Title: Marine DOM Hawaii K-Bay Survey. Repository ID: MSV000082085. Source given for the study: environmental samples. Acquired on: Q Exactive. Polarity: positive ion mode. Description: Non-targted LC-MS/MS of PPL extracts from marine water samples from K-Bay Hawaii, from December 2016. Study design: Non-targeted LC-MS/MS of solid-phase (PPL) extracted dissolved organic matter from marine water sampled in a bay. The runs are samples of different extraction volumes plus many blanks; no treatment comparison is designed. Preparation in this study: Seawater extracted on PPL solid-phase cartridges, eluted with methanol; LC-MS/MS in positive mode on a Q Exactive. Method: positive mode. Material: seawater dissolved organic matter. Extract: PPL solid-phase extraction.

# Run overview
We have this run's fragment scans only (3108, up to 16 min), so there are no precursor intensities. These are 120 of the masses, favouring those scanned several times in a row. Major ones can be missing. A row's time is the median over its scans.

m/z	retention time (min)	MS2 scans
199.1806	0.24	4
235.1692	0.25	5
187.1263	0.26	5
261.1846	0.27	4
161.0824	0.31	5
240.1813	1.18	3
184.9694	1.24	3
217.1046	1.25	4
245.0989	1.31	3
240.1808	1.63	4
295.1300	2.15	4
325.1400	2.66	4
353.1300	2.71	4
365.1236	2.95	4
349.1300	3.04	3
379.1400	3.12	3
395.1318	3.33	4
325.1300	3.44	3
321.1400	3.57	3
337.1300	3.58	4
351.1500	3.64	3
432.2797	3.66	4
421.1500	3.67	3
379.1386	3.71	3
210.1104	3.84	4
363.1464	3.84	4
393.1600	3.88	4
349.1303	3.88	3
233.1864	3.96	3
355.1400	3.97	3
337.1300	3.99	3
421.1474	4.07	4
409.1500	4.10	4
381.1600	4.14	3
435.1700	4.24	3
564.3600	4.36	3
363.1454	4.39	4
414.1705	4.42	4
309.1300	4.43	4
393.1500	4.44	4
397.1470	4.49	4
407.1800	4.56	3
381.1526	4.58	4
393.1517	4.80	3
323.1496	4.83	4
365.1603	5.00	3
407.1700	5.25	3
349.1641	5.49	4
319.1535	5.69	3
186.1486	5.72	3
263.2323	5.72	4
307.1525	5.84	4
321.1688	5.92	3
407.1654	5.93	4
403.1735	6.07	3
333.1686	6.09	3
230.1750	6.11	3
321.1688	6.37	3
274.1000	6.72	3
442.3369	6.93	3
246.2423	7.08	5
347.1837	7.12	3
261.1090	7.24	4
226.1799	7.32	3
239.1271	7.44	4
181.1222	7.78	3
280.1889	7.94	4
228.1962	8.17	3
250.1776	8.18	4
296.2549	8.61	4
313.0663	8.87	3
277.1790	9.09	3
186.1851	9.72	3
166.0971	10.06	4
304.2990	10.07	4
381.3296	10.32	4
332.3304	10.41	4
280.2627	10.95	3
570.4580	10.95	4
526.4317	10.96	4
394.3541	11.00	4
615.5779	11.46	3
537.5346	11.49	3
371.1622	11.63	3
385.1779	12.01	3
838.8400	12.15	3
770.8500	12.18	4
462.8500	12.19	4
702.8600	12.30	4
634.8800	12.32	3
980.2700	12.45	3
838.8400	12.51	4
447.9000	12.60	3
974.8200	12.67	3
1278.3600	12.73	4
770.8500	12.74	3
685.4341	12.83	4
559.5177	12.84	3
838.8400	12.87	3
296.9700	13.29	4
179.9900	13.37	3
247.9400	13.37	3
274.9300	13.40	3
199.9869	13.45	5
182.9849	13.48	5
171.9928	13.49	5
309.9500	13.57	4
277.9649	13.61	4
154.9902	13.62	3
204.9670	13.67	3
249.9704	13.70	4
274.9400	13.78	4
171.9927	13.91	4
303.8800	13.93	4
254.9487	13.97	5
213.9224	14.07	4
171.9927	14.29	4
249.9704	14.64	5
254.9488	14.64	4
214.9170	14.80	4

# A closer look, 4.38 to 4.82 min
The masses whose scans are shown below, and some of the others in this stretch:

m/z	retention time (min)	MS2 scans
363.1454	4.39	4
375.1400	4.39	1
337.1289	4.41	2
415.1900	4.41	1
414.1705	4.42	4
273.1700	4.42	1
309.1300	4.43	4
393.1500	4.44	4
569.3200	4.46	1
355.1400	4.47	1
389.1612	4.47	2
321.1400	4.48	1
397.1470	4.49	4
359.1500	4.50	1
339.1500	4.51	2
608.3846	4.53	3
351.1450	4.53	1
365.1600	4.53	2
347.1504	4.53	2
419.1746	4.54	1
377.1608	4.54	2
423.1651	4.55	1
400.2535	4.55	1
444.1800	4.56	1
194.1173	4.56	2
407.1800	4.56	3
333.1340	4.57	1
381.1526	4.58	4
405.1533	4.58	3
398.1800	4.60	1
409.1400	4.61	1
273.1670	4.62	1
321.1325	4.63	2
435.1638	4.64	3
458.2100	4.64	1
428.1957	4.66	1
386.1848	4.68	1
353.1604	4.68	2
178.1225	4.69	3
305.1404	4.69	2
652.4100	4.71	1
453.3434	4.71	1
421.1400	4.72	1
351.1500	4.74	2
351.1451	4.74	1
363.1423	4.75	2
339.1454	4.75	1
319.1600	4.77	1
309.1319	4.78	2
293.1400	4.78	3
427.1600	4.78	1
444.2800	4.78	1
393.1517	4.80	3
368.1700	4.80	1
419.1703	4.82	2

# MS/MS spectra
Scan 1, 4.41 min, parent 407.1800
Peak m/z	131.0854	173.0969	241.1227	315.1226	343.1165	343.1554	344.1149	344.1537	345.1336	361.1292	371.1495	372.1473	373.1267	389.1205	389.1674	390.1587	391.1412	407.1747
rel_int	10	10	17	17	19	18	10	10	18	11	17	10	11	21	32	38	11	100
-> Low-mass fragments fit 131.0854 C10H11+. Formula: undetermined. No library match.

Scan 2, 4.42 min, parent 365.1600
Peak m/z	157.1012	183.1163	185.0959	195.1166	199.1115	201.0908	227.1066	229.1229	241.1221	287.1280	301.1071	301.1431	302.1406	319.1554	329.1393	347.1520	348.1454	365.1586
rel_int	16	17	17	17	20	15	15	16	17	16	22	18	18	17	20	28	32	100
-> C19H25O7+; most likely C19H24O7 as [M+H]+. No structure assigned. Estimated probability 0.80.
Peak assignments:
- 157.1012 C12H13+
- 183.1163 C14H15+
- 185.0959 C13H13O+
- 195.1166 C15H15+
- 199.1115 C14H15O+
- 201.0908 C13H13O2+
- 227.1066 C15H15O2+
- 229.1229 C15H17O2+
- 241.1221 C16H17O2+
- 287.1280 C17H19O4+
- 301.1071 C17H17O5+
- 301.1431 C18H21O4+
- 319.1554 C18H23O5+
- 329.1393 C19H21O5+
- 365.1586 precursor
Ranked candidates for C19H24O7 [M+H]+:
- Nagilactone B, CC(C)c1oc(=O)cc2c1C(O)C1OC(=O)C3(C)CC(O)C(O)C2(C)C13: 10%
- COC(=O)C1C2C3(C)CC(O)C(O)C2(OC3=O)C2CCC3CC12CC3=O: 6%
- CC1(O)CC23CC1CCC2C12OC(=O)C(C)(C4OC4C1O)C2C3C(=O)O: 4%
- something else: 80%

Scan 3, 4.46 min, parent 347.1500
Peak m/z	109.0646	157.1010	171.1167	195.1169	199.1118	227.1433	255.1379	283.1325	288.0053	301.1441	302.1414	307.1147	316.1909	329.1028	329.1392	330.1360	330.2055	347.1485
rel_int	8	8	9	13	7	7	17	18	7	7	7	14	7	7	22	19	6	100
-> Tentative composition C19H23O6+. Estimated probability 0.69.
Peak assignments:
- 109.0646 C7H9O+
- 157.1010 C12H13+
- 171.1167 C13H15+
- 195.1169 C15H15+
- 199.1118 C14H15O+
- 227.1433 C16H19O+
- 255.1379 C17H19O2+
- 283.1325 C18H19O3+
- 301.1441 C18H21O4+
- 329.1392 C19H21O5+
- 347.1485 precursor

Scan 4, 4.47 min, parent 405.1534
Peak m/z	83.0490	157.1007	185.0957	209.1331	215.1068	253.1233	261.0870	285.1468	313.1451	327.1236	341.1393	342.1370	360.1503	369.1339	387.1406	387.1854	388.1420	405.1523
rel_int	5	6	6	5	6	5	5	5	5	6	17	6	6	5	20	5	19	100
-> Tentative composition C21H25O8+. Estimated probability 0.82.
Peak assignments:
- 83.0490 C5H7O+
- 157.1007 C12H13+
- 185.0957 C13H13O+
- 209.1331 C16H17+
- 215.1068 C14H15O2+
- 253.1233 C17H17O2+
- 285.1468 C18H21O3+
- 313.1451 C19H21O4+
- 327.1236 C19H19O5+
- 341.1393 C20H21O5+
- 369.1339 C21H21O6+
- 405.1523 precursor

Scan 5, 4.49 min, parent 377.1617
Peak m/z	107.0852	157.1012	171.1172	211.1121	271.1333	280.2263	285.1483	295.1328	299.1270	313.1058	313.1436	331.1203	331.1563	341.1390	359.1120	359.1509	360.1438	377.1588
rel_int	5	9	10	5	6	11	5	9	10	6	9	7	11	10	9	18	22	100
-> Tentative composition C20H25O7+. This scan alone may not settle the call. Estimated probability 0.65.
Peak assignments:
- 107.0852 C8H11+
- 157.1012 C12H13+
- 171.1172 C13H15+
- 211.1121 C15H15O+
- 271.1333 C17H19O3+
- 285.1483 C18H21O3+
- 295.1328 C19H19O3+
- 299.1270 C18H19O4+
- 313.1058 C18H17O5+
- 313.1436 C19H21O4+
- 331.1563 C19H23O5+
- 341.1390 C20H21O5+
- 359.1509 C20H23O6+
- 377.1588 precursor
Ranked candidates for C20H24O7 [M+H]+:
- Ailanthone, C=C1C(O)C2(O)OCC34C(CC5C(C)=CC(=O)C(O)C5(C)C23)OC(=O)CC14: 27%
- Shinjudilactone, CC1=CC(=O)C(O)C2(C)C1CC1OC(=O)CC3C(C)C4(O)C(=O)OCC13C42: 5%
- something else: 68%

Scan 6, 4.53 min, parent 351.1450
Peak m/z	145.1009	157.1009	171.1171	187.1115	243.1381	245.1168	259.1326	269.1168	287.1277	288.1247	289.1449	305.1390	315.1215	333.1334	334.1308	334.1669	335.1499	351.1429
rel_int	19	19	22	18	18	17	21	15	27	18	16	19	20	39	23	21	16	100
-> Tentative composition C18H23O7+. Estimated probability 0.60.
Peak assignments:
- 145.1009 C11H13+
- 157.1009 C12H13+
- 171.1171 C13H15+
- 187.1115 C13H15O+
- 243.1381 C16H19O2+
- 245.1168 C15H17O3+
- 259.1326 C16H19O3+
- 269.1168 C17H17O3+
- 287.1277 C17H19O4+
- 289.1449 C17H21O4+
- 305.1390 C17H21O5+
- 315.1215 C18H19O5+
- 333.1334 C18H21O6+
- 351.1429 precursor

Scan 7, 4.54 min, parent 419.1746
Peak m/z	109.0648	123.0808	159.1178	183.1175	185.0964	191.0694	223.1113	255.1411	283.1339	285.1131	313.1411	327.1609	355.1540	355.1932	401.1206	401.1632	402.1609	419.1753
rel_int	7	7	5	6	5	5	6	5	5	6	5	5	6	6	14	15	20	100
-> Precursor loses H2O to 401.1632. Low-mass fragments fit 159.1178 C12H15+, 123.0808 C8H11O+. Formula: undetermined. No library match.

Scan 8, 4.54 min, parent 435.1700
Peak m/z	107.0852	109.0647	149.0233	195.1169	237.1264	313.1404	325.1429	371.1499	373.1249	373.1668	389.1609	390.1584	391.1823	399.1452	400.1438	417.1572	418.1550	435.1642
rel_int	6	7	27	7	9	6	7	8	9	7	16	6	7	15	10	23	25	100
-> Precursor loses CO2 to 391.1823. Low-mass fragments fit 107.0852 C8H11+. Formula: undetermined. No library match.

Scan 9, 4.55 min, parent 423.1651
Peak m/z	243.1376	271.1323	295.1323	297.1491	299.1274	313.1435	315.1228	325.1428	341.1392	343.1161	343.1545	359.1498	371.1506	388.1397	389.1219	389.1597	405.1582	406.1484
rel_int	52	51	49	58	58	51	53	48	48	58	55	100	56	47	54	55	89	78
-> Precursor loses CH2O2 + H2O to 359.1498. Formula: undetermined. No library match.

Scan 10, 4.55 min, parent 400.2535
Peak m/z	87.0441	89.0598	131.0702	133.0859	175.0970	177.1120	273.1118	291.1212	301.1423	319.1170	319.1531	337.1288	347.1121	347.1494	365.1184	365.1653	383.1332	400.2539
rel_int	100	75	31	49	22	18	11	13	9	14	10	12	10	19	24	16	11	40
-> C17H38NO9+; most likely C17H34O9 as [M+NH4]+. No structure assigned. Estimated probability 0.93.
Peak assignments:
- 87.0441 C4H7O2+
- 89.0598 C4H9O2+
- 131.0702 C6H11O3+
- 133.0859 C6H13O3+
- 175.0970 C8H15O4+
- 177.1120 C8H17O4+
- 400.2539 precursor

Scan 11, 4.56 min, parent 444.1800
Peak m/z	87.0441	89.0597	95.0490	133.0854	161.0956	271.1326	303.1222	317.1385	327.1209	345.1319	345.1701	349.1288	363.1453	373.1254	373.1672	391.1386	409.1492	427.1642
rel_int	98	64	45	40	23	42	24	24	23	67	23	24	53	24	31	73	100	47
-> Reads as metal adduct ion. Estimated probability 0.53.

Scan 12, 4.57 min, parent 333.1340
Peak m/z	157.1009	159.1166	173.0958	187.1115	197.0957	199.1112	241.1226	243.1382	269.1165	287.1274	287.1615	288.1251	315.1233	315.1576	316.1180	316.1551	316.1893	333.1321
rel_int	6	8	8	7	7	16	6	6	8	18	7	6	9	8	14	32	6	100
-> C18H21O6+; most likely C18H20O6 as [M+H]+. No structure assigned. Estimated probability 0.73.
Peak assignments:
- 157.1009 C12H13+
- 159.1166 C12H15+
- 173.0958 C12H13O+
- 187.1115 C13H15O+
- 197.0957 C14H13O+
- 199.1112 C14H15O+
- 241.1226 C16H17O2+
- 243.1382 C16H19O2+
- 269.1165 C17H17O3+
- 287.1274 C17H19O4+
- 315.1233 C18H19O5+
- 333.1321 precursor

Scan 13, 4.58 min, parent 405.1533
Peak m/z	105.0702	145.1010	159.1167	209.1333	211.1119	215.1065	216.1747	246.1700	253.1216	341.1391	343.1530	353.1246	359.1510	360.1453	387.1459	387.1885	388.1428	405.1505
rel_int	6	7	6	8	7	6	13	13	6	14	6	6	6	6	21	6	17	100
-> Precursor loses CH2O2 + H2O to 341.1391. Low-mass fragments fit 159.1167 C12H15+, 145.1010 C11H13+, 105.0702 C8H9+. Formula: undetermined. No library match.

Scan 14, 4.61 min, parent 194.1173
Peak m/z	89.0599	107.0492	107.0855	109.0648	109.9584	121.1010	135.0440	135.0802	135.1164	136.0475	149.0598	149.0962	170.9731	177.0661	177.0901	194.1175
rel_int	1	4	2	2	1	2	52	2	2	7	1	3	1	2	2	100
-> The ion is C11H16NO2+. Estimated probability 0.99.
Peak assignments:
- 107.0492 C7H7O+
- 135.0440 C8H7O2+
- 135.1164 C10H15+
- 149.0962 C10H13O+
- 177.0901 C11H13O2+
- 194.1175 precursor

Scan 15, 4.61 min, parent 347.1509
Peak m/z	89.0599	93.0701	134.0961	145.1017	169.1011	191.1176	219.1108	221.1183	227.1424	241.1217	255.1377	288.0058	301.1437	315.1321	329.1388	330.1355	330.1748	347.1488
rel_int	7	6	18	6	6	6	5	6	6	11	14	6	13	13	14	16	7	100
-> Low-mass fragments fit 169.1011 C13H13+, 145.1017 C11H13+, 134.0961 C9H12N+, 93.0701 C7H9+, 89.0599 C4H9O2+. Formula: undetermined. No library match.

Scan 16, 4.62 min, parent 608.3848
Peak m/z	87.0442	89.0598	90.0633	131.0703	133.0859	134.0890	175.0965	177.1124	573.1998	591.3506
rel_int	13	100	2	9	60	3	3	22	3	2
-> C26H54O14, [M+NH4]+: HO-PEG13-OH or an isomer (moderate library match). OCCOCCOCCOCCOCCOCCOCCOCCOCCOCCOCCOCCOCCO.
Peak assignments:
- 87.0442 C4H7O2+
- 89.0598 C4H9O2+
- 133.0859 C6H13O3+
- 177.1124 C8H17O4+

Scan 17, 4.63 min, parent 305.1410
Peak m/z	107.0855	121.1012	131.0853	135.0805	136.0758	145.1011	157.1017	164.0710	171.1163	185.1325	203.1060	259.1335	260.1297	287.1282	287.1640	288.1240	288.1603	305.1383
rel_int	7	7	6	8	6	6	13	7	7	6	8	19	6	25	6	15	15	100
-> Low-mass fragments fit 171.1163 C13H15+, 157.1017 C12H13+, 145.1011 C11H13+, 131.0853 C10H11+, 121.1012 C9H13+, 107.0855 C8H11+. Formula: undetermined. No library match.

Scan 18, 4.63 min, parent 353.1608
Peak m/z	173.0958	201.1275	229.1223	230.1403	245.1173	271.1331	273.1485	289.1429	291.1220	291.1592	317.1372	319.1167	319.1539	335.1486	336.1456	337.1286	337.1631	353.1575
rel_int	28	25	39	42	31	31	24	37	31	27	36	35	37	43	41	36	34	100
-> Reads as calcium adduct ion (CaC15H30O5Na+). Estimated probability 0.64.

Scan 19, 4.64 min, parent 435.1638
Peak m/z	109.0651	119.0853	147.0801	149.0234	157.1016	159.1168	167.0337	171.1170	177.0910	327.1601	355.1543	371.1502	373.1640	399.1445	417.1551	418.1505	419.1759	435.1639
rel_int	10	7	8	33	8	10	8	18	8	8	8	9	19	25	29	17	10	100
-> Tentative composition C22H27O9+. Estimated probability 0.61.
Peak assignments:
- 109.0651 C7H9O+
- 119.0853 C9H11+
- 147.0801 C10H11O+
- 149.0234 C8H5O3+
- 157.1016 C12H13+
- 159.1168 C12H15+
- 167.0337 C8H7O4+
- 171.1170 C13H15+
- 177.0910 C11H13O2+
- 327.1601 C20H23O4+
- 355.1543 C21H23O5+
- 371.1502 C21H23O6+
- 373.1640 C21H25O6+
- 399.1445 C22H23O7+
- 417.1551 C22H25O8+
- 435.1639 precursor

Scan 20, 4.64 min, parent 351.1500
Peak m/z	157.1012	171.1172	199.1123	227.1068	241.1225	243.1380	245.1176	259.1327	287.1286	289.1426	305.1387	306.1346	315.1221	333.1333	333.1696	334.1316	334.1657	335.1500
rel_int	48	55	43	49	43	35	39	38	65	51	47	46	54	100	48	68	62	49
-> Reads as calcium adduct ion (CaC14H31O5S+). Estimated probability 0.57.

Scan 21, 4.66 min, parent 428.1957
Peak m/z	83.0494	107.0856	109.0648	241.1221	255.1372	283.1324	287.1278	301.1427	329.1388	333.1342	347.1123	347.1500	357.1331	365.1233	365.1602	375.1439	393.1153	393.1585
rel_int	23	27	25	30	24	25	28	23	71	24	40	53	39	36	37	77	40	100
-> Reads as calcium adduct ion (CaC14H36N4O6S+). Estimated probability 0.60.

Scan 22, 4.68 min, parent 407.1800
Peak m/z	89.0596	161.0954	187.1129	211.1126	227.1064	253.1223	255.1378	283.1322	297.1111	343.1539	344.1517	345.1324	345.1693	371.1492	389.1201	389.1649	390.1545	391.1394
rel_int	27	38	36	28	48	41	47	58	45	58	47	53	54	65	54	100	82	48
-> Precursor loses NH3 to 390.1545. Low-mass fragments fit 89.0596 C4H9O2+. Formula: undetermined. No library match.

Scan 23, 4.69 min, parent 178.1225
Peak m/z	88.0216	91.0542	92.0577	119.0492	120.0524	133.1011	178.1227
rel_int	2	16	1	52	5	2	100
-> The ion is C11H16NO+. Estimated probability 1.00.
Peak assignments:
- 91.0542 C7H7+
- 119.0492 C8H7O+
- 133.1011 C10H13+
- 178.1227 precursor

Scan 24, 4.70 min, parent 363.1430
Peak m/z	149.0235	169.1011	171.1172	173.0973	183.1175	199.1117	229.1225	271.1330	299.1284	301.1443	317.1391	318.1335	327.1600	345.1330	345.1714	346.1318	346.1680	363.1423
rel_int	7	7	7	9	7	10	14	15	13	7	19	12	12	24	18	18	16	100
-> C19H23O7+; most likely C19H22O7 as [M+H]+. No structure assigned. Estimated probability 0.92.
Peak assignments:
- 149.0235 C8H5O3+
- 169.1011 C13H13+
- 171.1172 C13H15+
- 173.0973 C12H13O+
- 183.1175 C14H15+
- 199.1117 C14H15O+
- 229.1225 C15H17O2+
- 271.1330 C17H19O3+
- 299.1284 C18H19O4+
- 301.1443 C18H21O4+
- 317.1391 C18H21O5+
- 345.1330 C19H21O6+
- 363.1423 precursor

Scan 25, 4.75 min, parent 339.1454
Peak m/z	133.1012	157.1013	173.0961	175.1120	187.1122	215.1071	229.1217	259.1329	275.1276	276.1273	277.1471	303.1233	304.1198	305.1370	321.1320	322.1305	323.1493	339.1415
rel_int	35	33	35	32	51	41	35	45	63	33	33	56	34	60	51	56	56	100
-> C17H23O7+; most likely C17H22O7 as [M+H]+. No structure assigned. Estimated probability 0.91.
Peak assignments:
- 133.1012 C10H13+
- 157.1013 C12H13+
- 173.0961 C12H13O+
- 175.1120 C12H15O+
- 187.1122 C13H15O+
- 215.1071 C14H15O2+
- 229.1217 C15H17O2+
- 259.1329 C16H19O3+
- 275.1276 C16H19O4+
- 303.1233 C17H19O5+
- 321.1320 C17H21O6+
- 339.1415 precursor

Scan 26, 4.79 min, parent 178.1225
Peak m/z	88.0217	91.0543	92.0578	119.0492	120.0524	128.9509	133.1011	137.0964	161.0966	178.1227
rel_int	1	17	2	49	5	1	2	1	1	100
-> The ion is C11H16NO+. Estimated probability 1.00.
Peak assignments:
- 91.0543 C7H7+
- 119.0492 C8H7O+
- 133.1011 C10H13+
- 178.1227 precursor

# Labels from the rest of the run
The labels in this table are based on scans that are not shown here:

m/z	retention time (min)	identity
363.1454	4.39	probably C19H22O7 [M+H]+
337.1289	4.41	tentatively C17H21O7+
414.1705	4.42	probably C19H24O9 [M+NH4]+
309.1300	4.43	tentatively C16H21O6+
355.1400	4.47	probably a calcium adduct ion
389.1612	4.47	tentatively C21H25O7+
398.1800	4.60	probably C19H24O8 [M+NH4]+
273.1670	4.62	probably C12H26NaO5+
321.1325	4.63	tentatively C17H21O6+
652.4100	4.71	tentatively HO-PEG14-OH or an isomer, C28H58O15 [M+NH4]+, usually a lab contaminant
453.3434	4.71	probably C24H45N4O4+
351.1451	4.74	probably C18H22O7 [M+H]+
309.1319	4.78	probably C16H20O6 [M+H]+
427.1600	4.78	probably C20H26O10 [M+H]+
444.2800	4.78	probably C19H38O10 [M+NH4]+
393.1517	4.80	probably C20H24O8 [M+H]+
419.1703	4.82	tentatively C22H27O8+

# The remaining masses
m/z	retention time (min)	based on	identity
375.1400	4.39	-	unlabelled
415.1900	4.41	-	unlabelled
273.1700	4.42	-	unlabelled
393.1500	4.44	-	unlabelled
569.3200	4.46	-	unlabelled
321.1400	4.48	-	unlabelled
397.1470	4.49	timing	probably [M+H]+ of the molecule that gives 414.1705 (C19H24O9)
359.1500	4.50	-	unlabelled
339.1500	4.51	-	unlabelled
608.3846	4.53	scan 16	tentatively HO-PEG13-OH or an isomer, C26H54O14 [M+NH4]+, usually a lab contaminant
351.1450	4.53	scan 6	tentatively C18H23O7+
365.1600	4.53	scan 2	probably C19H24O7 [M+H]+
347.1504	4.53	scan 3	tentatively C19H23O6+
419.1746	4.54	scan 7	unlabelled
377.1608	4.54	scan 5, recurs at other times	tentatively C20H25O7+ (perhaps background, or a peak's tail)
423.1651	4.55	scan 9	unlabelled
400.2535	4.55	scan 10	probably C17H34O9 [M+NH4]+
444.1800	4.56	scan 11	probably a metal adduct ion
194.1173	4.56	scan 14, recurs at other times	C11H16NO2+ (perhaps background, or a peak's tail)
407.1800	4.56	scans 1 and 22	unlabelled
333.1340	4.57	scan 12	probably C18H20O6 [M+H]+
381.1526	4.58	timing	probably [M+H]+ of the molecule that gives 398.1800 (C19H24O8)
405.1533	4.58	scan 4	tentatively C21H25O8+
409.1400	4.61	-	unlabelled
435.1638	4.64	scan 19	tentatively C22H27O9+
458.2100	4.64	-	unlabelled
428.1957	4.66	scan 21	probably a calcium adduct ion
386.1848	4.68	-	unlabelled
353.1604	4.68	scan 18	probably a calcium adduct ion
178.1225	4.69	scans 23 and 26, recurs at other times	C11H16NO+ (perhaps background, or a peak's tail)
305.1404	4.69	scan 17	unlabelled
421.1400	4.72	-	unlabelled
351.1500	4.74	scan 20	probably a calcium adduct ion
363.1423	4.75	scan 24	probably C19H22O7 [M+H]+
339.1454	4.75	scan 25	probably C17H22O7 [M+H]+
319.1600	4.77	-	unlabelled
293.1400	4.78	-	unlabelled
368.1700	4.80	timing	probably [M+NH4]+ of the molecule that gives 351.1451 (C18H22O7)

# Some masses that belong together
- At 4.42 min, 2 masses probably come from one molecule, C19H24O9: 414.1705 [M+NH4]+ and 397.1470 [M+H]+.
- At 4.60 min, 2 masses probably come from one molecule, C19H24O8: 398.1800 [M+NH4]+ and 381.1526 [M+H]+.
- At 4.74 min, 2 masses probably come from one molecule, C18H22O7: 351.1451 [M+H]+ and 368.1700 [M+NH4]+.